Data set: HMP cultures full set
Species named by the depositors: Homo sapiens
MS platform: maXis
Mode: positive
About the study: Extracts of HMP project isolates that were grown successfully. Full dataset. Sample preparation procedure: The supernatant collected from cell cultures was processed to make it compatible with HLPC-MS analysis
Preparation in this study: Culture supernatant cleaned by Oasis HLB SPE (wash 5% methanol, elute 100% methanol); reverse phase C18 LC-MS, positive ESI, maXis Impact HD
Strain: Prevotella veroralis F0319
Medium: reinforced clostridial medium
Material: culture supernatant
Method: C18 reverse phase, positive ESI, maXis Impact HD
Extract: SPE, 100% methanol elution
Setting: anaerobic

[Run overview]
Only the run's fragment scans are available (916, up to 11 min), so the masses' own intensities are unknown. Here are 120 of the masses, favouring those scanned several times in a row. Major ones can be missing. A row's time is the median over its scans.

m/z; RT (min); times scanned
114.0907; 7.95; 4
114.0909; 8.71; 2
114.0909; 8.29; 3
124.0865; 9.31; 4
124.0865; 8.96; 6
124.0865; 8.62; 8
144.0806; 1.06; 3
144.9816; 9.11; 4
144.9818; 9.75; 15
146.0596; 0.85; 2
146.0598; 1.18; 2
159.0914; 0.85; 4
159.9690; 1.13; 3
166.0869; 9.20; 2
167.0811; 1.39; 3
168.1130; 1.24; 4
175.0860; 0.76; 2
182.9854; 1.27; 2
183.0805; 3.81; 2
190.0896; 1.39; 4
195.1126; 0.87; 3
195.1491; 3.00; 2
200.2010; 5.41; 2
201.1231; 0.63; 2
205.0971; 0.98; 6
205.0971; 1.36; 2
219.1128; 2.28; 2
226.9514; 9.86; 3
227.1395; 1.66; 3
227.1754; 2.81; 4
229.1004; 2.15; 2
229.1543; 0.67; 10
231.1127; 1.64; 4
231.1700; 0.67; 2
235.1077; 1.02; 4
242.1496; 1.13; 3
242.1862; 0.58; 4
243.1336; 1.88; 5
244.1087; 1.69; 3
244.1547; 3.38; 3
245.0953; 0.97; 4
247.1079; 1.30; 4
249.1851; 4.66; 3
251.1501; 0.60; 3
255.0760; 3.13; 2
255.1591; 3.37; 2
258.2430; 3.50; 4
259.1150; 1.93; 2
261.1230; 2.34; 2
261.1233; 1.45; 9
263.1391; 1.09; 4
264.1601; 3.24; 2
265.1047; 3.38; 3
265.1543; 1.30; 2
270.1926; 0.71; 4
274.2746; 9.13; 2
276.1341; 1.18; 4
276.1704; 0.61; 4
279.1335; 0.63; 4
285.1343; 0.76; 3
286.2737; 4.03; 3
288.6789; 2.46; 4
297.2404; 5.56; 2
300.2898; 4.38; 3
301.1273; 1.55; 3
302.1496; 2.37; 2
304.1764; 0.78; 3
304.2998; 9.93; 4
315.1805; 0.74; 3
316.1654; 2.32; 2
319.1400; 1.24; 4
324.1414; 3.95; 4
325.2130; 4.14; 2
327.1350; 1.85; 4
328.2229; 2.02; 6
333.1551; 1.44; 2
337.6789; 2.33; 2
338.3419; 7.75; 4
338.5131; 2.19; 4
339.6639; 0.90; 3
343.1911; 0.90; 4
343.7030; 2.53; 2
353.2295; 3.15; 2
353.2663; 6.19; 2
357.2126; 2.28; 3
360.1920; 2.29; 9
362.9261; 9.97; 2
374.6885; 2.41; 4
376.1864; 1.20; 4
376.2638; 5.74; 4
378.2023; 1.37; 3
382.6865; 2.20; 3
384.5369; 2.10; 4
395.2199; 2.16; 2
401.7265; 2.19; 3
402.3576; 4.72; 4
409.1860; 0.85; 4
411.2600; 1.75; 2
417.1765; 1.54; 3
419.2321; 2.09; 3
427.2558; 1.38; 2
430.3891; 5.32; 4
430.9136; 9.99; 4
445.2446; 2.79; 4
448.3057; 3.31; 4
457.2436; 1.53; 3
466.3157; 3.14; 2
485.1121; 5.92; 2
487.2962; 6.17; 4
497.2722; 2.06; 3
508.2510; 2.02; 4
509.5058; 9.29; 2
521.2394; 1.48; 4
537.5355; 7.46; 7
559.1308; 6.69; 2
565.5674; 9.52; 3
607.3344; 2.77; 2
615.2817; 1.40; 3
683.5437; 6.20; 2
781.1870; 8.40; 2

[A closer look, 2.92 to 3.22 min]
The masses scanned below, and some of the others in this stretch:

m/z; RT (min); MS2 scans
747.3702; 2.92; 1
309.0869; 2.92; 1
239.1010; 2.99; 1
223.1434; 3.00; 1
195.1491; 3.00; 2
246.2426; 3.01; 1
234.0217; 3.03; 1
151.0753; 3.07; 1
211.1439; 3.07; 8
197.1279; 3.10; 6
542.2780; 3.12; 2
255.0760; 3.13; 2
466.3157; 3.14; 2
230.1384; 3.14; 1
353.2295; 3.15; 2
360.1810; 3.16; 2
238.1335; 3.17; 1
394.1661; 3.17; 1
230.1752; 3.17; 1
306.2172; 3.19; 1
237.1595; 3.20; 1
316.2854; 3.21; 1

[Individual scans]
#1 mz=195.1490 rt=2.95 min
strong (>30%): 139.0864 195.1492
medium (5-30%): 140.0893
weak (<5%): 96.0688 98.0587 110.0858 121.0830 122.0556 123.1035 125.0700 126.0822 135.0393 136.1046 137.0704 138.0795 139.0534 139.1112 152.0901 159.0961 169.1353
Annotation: Best ion formula, uncertain: C11H19N2O+. A better scan would help confirm this. Confidence 0.81.
Fragment ions: 98.0587 C5H8NO+ (C6H11N lost) | 125.0700 C6H9N2O+ (C5H10 lost) | 137.0704 C7H9N2O+ (C4H10 lost) | 138.0795 C7H10N2O+• | 139.0864 C7H11N2O+ (C4H8 lost) | 139.1112 C9H15O+ (C2H4N2 lost) | 195.1492 C11H19N2O+ precursor

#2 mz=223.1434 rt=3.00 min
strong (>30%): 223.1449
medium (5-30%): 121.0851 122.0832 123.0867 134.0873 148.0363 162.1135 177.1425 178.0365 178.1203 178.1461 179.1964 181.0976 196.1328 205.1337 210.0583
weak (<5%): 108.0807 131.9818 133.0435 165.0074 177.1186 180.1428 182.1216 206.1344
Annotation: Best ion formula, uncertain: C12H19N2O2+.

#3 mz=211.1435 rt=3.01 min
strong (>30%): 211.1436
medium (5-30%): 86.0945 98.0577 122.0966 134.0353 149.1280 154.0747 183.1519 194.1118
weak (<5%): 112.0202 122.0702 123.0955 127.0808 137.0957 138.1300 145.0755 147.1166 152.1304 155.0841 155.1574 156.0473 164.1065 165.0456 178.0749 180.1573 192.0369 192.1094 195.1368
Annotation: Best ion formula, uncertain: C11H19N2O2+.

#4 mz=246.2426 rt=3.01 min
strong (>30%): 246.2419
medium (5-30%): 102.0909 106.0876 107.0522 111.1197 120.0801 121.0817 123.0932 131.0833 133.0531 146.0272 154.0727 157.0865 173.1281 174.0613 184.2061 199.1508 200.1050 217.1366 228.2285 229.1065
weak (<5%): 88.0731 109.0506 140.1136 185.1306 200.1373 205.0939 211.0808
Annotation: Best ion formula, uncertain: C14H32NO2+.

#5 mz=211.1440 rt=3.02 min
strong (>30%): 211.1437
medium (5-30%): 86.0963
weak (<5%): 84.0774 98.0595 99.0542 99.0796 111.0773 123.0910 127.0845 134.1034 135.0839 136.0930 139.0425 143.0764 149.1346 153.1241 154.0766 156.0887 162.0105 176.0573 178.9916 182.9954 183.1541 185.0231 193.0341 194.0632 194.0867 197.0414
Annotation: C11H19N2O2+; most likely C11H18N2O2 as [M+H]+. No structure assigned. Confidence 0.84.
Fragment ions: 86.0963 C5H12N+ | 98.0595 C5H8NO+ | 99.0542 C4H7N2O+ | 99.0796 C6H11O+ | 123.0910 C7H11N2+ (C4H8O2 lost) | 211.1437 C11H19N2O2+ precursor

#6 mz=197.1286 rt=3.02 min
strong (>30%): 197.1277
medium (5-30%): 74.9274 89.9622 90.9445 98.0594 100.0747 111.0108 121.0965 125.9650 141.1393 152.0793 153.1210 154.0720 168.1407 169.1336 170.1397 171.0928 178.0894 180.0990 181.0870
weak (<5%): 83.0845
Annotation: C10H17N2O2+; most likely C10H16N2O2 as [M+H]+. No structure assigned.

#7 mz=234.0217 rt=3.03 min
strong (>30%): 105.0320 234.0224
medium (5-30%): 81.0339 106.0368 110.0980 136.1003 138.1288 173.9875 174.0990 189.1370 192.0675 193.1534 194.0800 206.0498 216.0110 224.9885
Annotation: Ion formula C11H8NO3S+; adduct and structure open. A better scan would help confirm this.

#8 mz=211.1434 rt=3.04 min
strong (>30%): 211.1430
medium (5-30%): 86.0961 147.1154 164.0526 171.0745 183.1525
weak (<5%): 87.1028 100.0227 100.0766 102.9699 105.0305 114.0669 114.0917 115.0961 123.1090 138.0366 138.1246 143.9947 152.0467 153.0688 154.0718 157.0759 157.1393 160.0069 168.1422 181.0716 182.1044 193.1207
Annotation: C11H19N2O2+; most likely C11H18N2O2 as [M+H]+. No structure assigned.

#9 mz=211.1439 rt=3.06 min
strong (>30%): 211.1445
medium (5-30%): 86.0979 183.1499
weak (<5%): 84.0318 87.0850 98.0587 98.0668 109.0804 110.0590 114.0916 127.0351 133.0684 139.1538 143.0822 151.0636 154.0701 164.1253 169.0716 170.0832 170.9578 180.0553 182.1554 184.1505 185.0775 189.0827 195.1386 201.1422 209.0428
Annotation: Ion formula C11H19N2O2+; adduct and structure open.

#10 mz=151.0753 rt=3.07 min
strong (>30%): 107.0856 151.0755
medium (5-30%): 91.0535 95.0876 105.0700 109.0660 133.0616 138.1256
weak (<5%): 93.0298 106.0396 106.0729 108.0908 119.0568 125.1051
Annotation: C9H11O2+; most likely C9H10O2 as [M+H]+. No structure assigned. A better scan would help confirm this. Confidence 0.93.
Fragment ions: 91.0535 C7H7+ (C2H4O2 lost) | 105.0700 C8H9+ (CH2O2 lost) | 107.0856 C8H11+ (CO2 lost) | 151.0755 C9H11O2+ precursor
Structure candidates for C9H10O2 [M+H]+, most likely first: 3,4-Dimethylbenzoic acid, Cc1ccc(C(=O)O)cc1C (0.09) | 3,5-dimethylbenzoic acid, Cc1cc(C)cc(C(=O)O)c1 (0.05) | none of these (0.86)

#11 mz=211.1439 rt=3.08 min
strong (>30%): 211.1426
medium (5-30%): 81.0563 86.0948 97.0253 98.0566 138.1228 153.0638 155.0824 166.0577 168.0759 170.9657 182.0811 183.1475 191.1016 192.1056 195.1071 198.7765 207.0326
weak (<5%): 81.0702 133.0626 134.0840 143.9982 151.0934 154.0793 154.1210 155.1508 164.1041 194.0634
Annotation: C11H19N2O2+; most likely C11H18N2O2 as [M+H]+. No structure assigned.

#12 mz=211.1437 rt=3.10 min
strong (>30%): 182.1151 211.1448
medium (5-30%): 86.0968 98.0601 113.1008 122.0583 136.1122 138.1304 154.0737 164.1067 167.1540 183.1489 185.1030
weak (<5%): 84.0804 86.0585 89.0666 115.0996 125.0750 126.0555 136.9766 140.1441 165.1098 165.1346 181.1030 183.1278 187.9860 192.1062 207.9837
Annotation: C11H19N2O2+; most likely C11H18N2O2 as [M+H]+. No structure assigned. Confidence 0.85.
Fragment ions: 84.0804 C5H10N+ | 86.0968 C5H12N+ | 98.0601 C5H8NO+ | 126.0555 C6H8NO2+ (C5H11N lost) | 136.1122 C9H14N+ (C2H5NO2 lost) | 140.1441 C9H18N+ (C2HNO2 lost) | 154.0737 C7H10N2O2+• | 164.1067 C10H14NO+ (CH5NO lost) | 167.1540 C10H19N2+ (CO2 lost) | 183.1489 C10H19N2O+ (CO lost) | 211.1448 C11H19N2O2+ precursor
Structure candidates for C11H18N2O2 [M+H]+, most likely first: Cyclo(proline-leucine), CC(C)CC1NC(=O)C2CCCN2C1=O (0.27) | none of these (0.73)

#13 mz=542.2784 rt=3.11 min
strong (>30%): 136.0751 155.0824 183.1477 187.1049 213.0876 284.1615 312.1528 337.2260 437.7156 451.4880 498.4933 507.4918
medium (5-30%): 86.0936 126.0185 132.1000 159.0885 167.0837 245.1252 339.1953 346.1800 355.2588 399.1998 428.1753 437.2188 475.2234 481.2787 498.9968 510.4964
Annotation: Precursor loses C8H13NO5 to 339.1953. By mass alone: 126.0185 C5H4NO3+. No formula scored well. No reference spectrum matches.

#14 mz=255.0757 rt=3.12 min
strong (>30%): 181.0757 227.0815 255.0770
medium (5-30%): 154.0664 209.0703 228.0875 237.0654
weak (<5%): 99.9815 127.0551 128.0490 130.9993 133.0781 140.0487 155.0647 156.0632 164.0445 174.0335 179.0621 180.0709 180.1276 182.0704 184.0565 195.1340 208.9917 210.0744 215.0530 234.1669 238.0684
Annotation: C14H11N2O3+; most likely C14H10N2O3 as [M+H]+. No structure assigned. A better scan would help confirm this. Confidence 0.92.
Fragment ions: 181.0757 C12H9N2+ (C2H2O3 lost) | 209.0703 C13H9N2O+ (CH2O2 lost) | 227.0815 C13H11N2O2+ (CO lost) | 237.0654 C14H9N2O2+ (H2O lost) | 255.0770 C14H11N2O3+ precursor
Structure candidates for C14H10N2O3 [M+H]+, most likely first: O=C(O)c1cc2c([nH]c3ccccc32)c(C=CO)n1 (in silico) (0.06) | 9H-Pyrido(3,4-b)indole-3-carboxylic acid, 1-acetyl-, CC(=O)c1nc(C(=O)O)cc2c1[nH]c1ccccc12 (0.05) | 5-methyl-4-oxo-1H-1,10-phenanthroline-2-carboxylic acid, Cc1cc2cccnc2c2[nH]c(C(=O)O)cc(=O)c12 (0.03) | none of these (0.86)

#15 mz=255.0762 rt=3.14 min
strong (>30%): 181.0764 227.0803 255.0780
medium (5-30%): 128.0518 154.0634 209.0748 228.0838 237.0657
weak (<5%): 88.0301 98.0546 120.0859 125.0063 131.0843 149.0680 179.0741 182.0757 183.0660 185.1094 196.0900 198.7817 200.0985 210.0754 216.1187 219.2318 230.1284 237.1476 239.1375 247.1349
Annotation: Precursor loses H2O to 237.0657, CO to 227.0803, C2H2O3 to 181.0764. Candidate ion formulas, none certain: C14H11N2O3+, score 0.92. The first would be C14H10N2O3 as [M+H]+. If C14H11N2O3+: assigned ions: 237.0657 C14H9N2O2+, 227.0803 C13H11N2O2+, 181.0764 C12H9N2+. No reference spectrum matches.

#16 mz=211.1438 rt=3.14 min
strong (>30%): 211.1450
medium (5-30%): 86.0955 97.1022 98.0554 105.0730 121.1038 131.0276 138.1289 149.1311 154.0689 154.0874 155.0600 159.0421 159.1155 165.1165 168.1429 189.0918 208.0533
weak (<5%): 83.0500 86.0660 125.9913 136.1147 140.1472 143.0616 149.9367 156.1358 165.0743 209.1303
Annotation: C11H19N2O2+; most likely C11H18N2O2 as [M+H]+. No structure assigned.

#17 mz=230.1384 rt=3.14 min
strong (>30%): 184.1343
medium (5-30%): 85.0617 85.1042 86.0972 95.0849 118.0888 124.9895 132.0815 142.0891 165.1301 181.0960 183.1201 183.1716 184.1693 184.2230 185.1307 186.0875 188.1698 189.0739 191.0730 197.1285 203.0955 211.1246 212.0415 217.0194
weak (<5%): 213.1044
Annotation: Ion formula C11H20NO4+; adduct and structure open.

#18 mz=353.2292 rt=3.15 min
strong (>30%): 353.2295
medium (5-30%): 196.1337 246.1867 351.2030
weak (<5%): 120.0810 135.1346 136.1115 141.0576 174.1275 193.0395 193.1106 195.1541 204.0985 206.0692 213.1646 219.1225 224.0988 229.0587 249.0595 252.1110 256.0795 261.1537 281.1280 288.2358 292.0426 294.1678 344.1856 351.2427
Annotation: By mass alone: 174.1275 C12H16N+, 136.1115 C9H14N+, 120.0810 C8H10N+. Often a marker: 120.0810 (phenylalanine immonium); isomers are possible. No formula scored well. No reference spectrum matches.

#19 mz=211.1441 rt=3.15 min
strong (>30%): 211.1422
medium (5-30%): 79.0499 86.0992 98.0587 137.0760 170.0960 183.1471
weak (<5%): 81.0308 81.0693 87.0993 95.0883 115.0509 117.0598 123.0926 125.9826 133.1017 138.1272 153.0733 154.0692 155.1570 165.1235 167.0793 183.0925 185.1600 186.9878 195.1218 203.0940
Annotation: C11H19N2O2+; most likely C11H18N2O2 as [M+H]+. No structure assigned.

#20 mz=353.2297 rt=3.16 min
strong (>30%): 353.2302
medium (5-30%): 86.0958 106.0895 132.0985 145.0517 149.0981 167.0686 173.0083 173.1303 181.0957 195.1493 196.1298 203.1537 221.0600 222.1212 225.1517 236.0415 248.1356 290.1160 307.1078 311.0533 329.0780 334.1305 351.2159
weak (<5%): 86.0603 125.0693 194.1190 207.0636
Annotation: By mass alone: 86.0958 C5H12N+, 86.0603 C4H8NO+. Often a marker: 86.0958 (leucine or isoleucine immonium); isomers are possible. No formula scored well. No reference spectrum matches.

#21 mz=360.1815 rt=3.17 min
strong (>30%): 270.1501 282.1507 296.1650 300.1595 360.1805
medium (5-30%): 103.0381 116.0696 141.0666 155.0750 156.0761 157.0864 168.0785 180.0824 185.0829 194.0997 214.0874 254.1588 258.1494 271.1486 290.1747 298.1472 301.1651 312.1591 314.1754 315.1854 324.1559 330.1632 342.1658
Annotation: C20H26NO5+; most likely C20H25NO5 as [M+H]+. No structure assigned. Confidence 0.78.
Fragment ions: 103.0381 C4H7O3+ | 116.0696 C5H10NO2+ | 157.0864 C8H13O3+ | 168.0785 C9H12O3+• | 185.0829 C12H11NO+• | 258.1494 C16H20NO2+ | 270.1501 C17H20NO2+ (C3H6O3 lost) | 290.1747 C17H24NO3+ (C3H2O2 lost) | 296.1650 C19H22NO2+ (CH2O2 + H2O lost) | 300.1595 C18H22NO3+ (C2H4O2 lost) | 312.1591 C19H22NO3+ (CH4O2 lost) | 314.1754 C19H24NO3+ (CH2O2 lost) | 324.1559 C20H22NO3+ (2 H2O lost) | 360.1805 C20H26NO5+ precursor

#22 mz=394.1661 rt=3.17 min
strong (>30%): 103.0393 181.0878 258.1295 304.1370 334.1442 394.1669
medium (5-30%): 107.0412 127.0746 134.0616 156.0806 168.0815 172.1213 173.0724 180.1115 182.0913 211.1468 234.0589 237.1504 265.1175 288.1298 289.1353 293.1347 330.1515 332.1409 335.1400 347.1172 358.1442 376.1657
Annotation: Best ion formula, uncertain: C23H24NO5+. A better scan would help confirm this.

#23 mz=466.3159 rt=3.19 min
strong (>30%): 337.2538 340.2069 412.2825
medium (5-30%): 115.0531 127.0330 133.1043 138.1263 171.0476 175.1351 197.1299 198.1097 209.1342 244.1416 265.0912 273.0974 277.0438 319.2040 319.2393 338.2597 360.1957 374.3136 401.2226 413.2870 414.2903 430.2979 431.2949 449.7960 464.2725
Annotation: Ion formula C26H44NO6+; adduct and structure open.

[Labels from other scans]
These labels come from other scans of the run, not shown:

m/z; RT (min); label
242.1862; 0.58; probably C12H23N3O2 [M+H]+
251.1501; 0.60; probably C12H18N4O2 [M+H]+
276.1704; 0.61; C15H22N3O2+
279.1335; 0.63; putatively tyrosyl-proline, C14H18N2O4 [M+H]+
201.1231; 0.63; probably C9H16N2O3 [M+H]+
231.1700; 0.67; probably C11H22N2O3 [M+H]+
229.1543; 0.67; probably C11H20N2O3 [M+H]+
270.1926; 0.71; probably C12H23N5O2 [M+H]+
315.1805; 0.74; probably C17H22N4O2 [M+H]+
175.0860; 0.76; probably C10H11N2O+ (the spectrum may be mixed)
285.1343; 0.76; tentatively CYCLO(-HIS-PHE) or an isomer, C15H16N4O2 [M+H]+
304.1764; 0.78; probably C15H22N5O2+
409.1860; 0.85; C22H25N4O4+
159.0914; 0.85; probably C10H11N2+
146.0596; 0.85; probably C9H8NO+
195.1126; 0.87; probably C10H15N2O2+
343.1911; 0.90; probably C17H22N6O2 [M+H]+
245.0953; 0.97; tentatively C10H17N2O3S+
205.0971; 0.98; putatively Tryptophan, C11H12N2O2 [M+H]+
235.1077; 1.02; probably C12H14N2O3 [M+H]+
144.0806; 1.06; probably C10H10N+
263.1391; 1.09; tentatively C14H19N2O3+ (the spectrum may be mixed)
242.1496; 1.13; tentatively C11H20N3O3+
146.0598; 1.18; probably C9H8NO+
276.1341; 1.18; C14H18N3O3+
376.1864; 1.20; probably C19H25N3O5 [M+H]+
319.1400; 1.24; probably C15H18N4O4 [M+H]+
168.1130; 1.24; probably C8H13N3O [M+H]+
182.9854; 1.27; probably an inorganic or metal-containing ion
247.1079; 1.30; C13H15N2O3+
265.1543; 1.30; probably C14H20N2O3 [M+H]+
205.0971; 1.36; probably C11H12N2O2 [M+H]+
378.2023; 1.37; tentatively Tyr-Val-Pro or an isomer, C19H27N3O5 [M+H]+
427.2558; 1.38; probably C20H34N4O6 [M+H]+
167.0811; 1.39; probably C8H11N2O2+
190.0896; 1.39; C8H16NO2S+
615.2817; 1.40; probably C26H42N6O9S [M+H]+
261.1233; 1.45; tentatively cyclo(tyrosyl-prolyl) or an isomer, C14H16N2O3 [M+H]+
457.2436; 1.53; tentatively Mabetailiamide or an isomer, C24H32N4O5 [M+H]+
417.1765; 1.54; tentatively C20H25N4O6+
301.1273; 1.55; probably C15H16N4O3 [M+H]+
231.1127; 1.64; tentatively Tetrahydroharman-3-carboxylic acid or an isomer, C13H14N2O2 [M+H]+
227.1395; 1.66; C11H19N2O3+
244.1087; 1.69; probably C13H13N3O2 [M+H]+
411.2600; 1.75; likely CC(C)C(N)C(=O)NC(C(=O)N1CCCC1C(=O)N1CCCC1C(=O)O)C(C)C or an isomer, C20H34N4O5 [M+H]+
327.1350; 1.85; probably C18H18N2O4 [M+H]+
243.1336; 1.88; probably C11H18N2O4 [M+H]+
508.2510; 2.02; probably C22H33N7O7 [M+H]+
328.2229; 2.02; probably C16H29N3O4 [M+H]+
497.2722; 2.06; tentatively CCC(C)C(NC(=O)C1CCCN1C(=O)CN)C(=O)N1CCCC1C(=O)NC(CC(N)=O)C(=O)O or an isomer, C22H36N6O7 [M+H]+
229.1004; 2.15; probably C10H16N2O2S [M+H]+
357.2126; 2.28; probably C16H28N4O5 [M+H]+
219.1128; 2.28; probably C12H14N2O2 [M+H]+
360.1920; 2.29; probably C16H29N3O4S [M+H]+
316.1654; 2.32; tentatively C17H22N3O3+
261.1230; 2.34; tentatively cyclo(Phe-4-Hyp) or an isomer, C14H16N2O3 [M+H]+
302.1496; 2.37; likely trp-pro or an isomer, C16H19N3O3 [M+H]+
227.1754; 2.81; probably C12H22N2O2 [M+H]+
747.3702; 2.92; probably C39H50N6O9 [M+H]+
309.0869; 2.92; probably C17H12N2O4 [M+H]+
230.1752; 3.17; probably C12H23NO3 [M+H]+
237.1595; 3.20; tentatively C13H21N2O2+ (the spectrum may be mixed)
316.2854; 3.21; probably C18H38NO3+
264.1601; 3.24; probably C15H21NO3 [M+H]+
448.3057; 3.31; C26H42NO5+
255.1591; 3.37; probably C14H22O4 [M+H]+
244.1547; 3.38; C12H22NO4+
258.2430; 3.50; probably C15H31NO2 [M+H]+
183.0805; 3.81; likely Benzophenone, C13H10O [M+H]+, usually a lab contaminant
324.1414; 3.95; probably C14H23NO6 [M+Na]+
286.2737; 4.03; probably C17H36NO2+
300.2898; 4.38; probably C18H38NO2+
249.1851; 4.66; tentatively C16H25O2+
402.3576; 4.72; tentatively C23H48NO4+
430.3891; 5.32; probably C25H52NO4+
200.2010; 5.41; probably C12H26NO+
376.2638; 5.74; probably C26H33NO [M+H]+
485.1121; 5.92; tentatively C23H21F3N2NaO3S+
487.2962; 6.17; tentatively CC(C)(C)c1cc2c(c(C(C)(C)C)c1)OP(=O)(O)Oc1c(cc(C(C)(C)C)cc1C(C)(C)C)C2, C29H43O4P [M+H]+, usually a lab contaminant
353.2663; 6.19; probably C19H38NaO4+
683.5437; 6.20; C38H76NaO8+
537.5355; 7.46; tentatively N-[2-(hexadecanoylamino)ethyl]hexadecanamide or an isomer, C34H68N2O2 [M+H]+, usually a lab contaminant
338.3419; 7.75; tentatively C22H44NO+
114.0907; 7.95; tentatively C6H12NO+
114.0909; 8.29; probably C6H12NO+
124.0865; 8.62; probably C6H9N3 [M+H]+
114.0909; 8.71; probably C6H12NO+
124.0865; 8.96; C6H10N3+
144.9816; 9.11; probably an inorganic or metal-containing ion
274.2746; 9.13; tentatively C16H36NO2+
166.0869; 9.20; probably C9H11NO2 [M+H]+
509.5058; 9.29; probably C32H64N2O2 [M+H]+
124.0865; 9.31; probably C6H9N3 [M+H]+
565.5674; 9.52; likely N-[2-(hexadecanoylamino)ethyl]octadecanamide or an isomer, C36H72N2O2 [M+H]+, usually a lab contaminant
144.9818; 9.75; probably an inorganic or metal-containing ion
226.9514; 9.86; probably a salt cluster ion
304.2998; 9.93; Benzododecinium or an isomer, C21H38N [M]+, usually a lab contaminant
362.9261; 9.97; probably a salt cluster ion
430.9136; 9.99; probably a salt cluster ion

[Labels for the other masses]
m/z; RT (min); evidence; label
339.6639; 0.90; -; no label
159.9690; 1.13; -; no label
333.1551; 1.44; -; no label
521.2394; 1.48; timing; probably [2M+H]+ of the molecule that gives 261.1233 (tentatively cyclo(tyrosyl-prolyl) or an isomer)
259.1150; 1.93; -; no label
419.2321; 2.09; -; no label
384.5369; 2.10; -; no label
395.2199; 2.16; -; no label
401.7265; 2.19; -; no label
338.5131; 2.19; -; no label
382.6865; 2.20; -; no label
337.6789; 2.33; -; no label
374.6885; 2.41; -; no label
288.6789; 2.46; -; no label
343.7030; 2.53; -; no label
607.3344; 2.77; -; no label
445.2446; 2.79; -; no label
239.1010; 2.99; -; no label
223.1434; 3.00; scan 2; tentatively C12H19N2O2+
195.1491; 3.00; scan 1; tentatively C11H19N2O+
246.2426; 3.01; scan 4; tentatively C14H32NO2+
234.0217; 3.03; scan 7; probably C11H8NO3S+
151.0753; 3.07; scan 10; probably C9H10O2 [M+H]+
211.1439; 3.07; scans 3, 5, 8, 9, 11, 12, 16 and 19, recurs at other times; probably C11H18N2O2 [M+H]+ (perhaps background, or a peak's tail)
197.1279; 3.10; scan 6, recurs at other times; probably C10H16N2O2 [M+H]+ (perhaps background, or a peak's tail)
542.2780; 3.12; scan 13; no label
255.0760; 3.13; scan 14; probably C14H10N2O3 [M+H]+
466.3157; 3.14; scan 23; probably C26H44NO6+
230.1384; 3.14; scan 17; probably C11H20NO4+
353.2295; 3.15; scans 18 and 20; no label
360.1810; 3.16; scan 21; probably C20H25NO5 [M+H]+
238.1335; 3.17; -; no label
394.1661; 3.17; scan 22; tentatively C23H24NO5+
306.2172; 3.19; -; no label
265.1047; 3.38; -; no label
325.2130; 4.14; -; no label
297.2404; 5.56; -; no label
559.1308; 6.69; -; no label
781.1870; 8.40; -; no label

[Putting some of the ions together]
- At 1.45 min, 2 masses probably come from one molecule, tentatively cyclo(tyrosyl-prolyl) or an isomer (C14H16N2O3): 261.1233 [M+H]+ and 521.2394 [2M+H]+.